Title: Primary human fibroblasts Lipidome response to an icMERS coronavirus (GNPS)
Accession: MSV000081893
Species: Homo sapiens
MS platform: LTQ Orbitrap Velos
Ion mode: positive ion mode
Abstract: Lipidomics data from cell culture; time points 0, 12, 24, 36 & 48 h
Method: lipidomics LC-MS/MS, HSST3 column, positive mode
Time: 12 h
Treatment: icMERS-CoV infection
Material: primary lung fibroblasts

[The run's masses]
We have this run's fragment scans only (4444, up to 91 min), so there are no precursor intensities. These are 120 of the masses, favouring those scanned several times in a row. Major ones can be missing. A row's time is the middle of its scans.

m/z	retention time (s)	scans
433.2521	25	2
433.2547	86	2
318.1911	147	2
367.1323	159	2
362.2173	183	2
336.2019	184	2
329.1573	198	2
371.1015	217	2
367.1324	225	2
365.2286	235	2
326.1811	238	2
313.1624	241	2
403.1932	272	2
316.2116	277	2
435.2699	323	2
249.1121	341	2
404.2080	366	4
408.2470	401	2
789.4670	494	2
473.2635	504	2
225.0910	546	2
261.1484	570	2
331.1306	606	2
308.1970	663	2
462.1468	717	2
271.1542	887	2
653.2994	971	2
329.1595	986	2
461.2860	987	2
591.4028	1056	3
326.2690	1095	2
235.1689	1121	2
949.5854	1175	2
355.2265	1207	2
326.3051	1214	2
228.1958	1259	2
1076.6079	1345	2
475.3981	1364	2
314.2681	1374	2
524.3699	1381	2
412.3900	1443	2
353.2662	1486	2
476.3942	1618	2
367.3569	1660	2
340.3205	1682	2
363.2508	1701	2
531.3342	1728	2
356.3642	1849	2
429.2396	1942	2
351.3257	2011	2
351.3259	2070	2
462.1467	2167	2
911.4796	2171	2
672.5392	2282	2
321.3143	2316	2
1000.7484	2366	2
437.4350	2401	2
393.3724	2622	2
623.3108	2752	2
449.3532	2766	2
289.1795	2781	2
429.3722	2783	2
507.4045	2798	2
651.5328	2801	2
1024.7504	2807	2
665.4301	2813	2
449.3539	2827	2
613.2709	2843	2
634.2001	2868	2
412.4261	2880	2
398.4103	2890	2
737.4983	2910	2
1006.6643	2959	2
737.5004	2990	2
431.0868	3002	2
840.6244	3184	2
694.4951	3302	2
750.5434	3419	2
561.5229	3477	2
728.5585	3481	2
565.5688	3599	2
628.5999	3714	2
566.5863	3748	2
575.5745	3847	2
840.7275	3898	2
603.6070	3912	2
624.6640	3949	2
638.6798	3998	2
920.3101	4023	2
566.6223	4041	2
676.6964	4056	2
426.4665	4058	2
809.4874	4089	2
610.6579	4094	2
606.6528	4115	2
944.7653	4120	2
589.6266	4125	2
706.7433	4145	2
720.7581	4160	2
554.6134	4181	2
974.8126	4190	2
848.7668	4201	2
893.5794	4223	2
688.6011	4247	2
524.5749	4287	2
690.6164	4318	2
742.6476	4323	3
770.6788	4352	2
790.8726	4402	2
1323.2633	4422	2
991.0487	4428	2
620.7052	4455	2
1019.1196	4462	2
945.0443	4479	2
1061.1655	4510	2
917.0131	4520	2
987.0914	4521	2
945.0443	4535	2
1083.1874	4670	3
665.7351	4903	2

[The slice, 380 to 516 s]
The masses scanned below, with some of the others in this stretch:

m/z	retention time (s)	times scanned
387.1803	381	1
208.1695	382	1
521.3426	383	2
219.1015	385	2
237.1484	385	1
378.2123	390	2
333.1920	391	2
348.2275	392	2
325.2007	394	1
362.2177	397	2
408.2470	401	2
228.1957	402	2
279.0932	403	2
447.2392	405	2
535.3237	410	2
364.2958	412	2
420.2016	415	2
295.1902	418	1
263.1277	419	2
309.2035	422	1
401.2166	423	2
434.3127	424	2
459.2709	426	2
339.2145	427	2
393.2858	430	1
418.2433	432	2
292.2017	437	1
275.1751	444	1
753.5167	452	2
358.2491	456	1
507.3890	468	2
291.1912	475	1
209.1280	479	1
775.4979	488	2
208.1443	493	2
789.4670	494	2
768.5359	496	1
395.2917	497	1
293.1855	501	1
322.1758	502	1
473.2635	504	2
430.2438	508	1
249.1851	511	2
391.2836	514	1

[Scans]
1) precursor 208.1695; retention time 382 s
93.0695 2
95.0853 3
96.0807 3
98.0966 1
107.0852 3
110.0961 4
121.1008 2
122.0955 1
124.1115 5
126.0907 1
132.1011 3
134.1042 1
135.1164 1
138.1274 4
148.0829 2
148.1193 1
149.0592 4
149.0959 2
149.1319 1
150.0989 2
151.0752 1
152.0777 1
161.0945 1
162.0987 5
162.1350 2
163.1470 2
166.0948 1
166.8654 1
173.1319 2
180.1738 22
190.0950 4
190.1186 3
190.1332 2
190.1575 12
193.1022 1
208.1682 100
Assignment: Likely formula C13H21NO ([M+H]+, ion C13H22NO+). (p = 0.77).
Fragment ions:
- 208.1682 = precursor
- 190.1575 = C13H20N+
- 180.1738 = C12H22N+
- 173.1319 = C13H17+
- 163.1470 = C12H19+
- 149.1319 = C11H17+
- 149.0959 = C10H13O+
- 138.1274 = C9H16N+
- 135.1164 = C10H15+
- 126.0907 = C7H12NO+
- 124.1115 = C8H14N+
- 122.0955 = C8H12N+
- 121.1008 = C9H13+
- 110.0961 = C7H12N+
- 107.0852 = C8H11+
- 98.0966 = C6H12N+
- 96.0807 = C6H10N+
- 95.0853 = C7H11+
- 93.0695 = C7H9+

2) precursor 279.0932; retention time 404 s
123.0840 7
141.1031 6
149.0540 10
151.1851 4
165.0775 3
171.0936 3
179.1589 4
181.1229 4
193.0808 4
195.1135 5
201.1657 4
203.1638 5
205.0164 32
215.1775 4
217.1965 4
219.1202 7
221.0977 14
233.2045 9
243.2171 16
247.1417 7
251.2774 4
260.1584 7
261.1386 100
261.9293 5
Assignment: Best ion formula, uncertain: C18H16OP+. A better scan would help confirm this.

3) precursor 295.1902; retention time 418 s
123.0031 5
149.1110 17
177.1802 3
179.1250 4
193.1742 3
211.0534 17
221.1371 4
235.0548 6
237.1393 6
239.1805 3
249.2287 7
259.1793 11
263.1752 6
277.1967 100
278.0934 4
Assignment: Ion formula C17H27O4+; adduct and structure open. A better scan would help confirm this. Much of the strong signal is not assigned to this ion.

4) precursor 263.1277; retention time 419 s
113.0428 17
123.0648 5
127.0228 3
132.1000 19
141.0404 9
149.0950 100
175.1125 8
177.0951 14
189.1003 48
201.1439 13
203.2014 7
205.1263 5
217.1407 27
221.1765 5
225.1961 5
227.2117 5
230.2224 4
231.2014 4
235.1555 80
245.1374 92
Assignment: Best ion formula, uncertain: C15H19O4+. Much of the strong signal is not assigned to this ion.

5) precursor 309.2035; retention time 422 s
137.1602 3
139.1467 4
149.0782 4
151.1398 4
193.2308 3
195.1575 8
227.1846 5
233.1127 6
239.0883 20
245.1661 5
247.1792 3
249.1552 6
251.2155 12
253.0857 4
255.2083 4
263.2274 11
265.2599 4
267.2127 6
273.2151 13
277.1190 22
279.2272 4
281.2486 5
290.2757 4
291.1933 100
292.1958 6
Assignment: Neutral losses: H2O to 291.1933. Formula candidates: C18H29O4+, score 0.21. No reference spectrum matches.

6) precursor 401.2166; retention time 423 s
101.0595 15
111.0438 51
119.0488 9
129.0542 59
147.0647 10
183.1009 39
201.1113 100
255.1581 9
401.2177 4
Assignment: Ion formula C20H33O8+; adduct and structure open. (p = 1.00). Class: Carboxylic acids and derivatives.
Fragment ions:
- 401.2177 = precursor
- 255.1581 = C14H23O4+
- 201.1113 = C10H17O4+
- 183.1009 = C10H15O3+
- 147.0647 = C6H11O4+
- 129.0542 = C6H9O3+
- 119.0488 = C8H7O+
- 111.0438 = C6H7O2+
- 101.0595 = C5H9O2+

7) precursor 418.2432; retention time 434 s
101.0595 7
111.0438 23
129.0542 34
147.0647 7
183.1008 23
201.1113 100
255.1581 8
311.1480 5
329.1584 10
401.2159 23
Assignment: Ion formula C20H36NO8+; adduct and structure open. (p = 1.00).
Fragment ions:
- 401.2159 = C20H33O8+
- 329.1584 = C16H25O7+
- 255.1581 = C14H23O4+
- 201.1113 = C10H17O4+
- 183.1008 = C10H15O3+
- 147.0647 = C6H11O4+
- 129.0542 = C6H9O3+
- 111.0438 = C6H7O2+
- 101.0595 = C5H9O2+

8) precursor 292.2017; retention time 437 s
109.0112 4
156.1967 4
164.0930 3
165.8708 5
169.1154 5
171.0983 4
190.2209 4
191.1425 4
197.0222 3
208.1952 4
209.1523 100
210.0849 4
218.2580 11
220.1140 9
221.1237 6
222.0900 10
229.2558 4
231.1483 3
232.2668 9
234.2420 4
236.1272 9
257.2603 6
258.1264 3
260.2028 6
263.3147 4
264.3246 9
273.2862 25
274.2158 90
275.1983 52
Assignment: Likely formula C16H25N3O2 ([M+H]+, ion C16H26N3O2+). (p = 0.91). Class: Organonitrogen compounds. A better scan would help confirm this.
Fragment ions:
- 275.1983 = C16H25N3O+•
- 209.1523 = C13H21O2+

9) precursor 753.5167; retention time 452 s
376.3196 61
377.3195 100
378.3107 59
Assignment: Formula candidates: C41H74N2O8P+, score 0.09. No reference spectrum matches.

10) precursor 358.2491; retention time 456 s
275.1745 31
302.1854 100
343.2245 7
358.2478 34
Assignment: Likely formula C21H31N3O2 ([M+H]+, ion C21H32N3O2+). (p = 0.97).
Fragment ions:
- 358.2478 = precursor
- 302.1854 = C17H24N3O2+
- 275.1745 = C16H23N2O2+

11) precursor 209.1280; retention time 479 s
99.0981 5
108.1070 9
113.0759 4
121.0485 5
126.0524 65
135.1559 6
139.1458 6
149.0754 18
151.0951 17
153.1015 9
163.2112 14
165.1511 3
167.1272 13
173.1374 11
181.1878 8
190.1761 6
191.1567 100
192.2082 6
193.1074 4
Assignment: Best ion formula, uncertain: C11H17N2O2+. Much of the strong signal is not assigned to this ion.

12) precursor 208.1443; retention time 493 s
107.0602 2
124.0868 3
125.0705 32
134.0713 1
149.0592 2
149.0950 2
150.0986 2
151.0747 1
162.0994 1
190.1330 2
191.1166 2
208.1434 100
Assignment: Likely formula C11H17N3O ([M+H]+, ion C11H18N3O+). (p = 0.89).
Fragment ions:
- 208.1434 = precursor
- 191.1166 = C11H15N2O+
- 190.1330 = C11H16N3+
- 149.0950 = C10H13O+
- 125.0705 = C6H9N2O+
- 124.0868 = C6H10N3+
- 107.0602 = C6H7N2+

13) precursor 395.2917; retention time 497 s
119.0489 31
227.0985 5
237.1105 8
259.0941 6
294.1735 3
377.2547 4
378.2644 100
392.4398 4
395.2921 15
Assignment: Neutral losses: NH3 to 378.2644. Formula candidates: C22H39N2O4+, score 0.61. Under C22H39N2O4+: fragment formulas: 378.2644 C22H36NO4+, 237.1105 C13H17O4+, 119.0489 C8H7O+. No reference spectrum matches.

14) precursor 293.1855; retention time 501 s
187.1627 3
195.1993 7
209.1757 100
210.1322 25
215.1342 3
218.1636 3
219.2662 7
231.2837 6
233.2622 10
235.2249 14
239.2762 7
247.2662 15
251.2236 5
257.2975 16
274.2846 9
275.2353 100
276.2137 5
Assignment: Best ion formula, uncertain: C16H25N2O3+.

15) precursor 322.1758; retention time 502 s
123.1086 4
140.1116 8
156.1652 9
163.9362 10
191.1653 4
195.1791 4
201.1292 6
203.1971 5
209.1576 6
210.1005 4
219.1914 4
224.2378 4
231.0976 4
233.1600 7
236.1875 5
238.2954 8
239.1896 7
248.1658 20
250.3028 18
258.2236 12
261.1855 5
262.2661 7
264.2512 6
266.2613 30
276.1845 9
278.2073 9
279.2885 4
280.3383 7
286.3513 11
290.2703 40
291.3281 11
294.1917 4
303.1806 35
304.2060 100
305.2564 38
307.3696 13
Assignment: Best ion formula, uncertain: C16H24N3O4+.

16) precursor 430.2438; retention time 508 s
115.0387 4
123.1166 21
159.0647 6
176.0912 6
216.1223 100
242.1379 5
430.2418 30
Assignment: [M+H]+ of C21H35NO8; best candidate, uncertain: COC(=O)CCC(=O)OCCN1C(C)(C)CC(OC(=O)CCC(=O)OC)CC1(C)C. (p = 0.69). Class: Carboxylic acids and derivatives.
Ranked candidates for C21H35NO8 [M+H]+:
- COC(=O)CCC(=O)OCCN1C(C)(C)CC(OC(=O)CCC(=O)OC)CC1(C)C: 0.69
- CC1(C)CC(OC(=O)CCCC(=O)O)CC(C)(C)N1CCOC(=O)CCCC(=O)O (in silico): 0.03
- not listed: 0.28
Fragment ions:
- 430.2418 = precursor
- 242.1379 = C12H20NO4+
- 216.1223 = C10H18NO4+
- 176.0912 = C7H14NO4+
- 159.0647 = C7H11O4+
- 123.1166 = C9H15+
- 115.0387 = C5H7O3+

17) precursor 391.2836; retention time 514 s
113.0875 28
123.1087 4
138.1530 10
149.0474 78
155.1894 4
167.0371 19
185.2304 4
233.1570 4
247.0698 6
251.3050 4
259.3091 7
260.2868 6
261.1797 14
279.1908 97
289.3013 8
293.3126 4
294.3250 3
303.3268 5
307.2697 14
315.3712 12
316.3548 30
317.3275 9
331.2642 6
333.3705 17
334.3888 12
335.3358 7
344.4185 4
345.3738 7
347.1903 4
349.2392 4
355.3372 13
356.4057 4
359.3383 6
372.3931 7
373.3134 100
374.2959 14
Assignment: Best ion formula, uncertain: C24H39O4+. A better scan would help confirm this.

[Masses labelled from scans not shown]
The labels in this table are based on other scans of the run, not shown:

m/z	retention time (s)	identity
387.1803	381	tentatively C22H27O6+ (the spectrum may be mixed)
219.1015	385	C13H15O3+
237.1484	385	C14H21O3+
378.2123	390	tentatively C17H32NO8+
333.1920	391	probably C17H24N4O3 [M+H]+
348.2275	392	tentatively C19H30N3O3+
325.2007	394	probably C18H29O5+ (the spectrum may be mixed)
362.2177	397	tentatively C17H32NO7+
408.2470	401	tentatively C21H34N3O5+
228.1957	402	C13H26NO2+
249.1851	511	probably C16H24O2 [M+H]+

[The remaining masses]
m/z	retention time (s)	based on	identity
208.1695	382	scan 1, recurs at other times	probably C13H21NO [M+H]+ (perhaps background, or a peak's tail)
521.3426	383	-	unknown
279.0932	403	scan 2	tentatively C18H16OP+
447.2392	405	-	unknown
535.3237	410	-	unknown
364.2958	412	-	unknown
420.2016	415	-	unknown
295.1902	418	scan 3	probably C17H27O4+ (the spectrum may be mixed)
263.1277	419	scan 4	tentatively C15H19O4+ (the spectrum may be mixed)
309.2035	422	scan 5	unknown
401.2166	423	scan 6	C20H33O8+
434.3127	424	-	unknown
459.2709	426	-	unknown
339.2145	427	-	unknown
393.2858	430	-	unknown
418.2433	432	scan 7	C20H36NO8+
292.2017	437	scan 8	probably C16H25N3O2 [M+H]+
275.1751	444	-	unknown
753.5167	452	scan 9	unknown
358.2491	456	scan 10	probably C21H31N3O2 [M+H]+
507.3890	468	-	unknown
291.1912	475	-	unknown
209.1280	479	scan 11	tentatively C11H17N2O2+ (the spectrum may be mixed)
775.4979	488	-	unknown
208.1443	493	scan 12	probably C11H17N3O [M+H]+
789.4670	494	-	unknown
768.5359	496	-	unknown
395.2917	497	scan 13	unknown
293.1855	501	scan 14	tentatively C16H25N2O3+
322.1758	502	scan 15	tentatively C16H24N3O4+
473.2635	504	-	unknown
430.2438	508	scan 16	tentatively COC(=O)CCC(=O)OCCN1C(C)(C)CC(OC(=O)CCC(=O)OC)CC1(C)C, C21H35NO8 [M+H]+, usually a lab contaminant
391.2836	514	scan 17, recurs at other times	tentatively C24H39O4+ (perhaps background, or a peak's tail)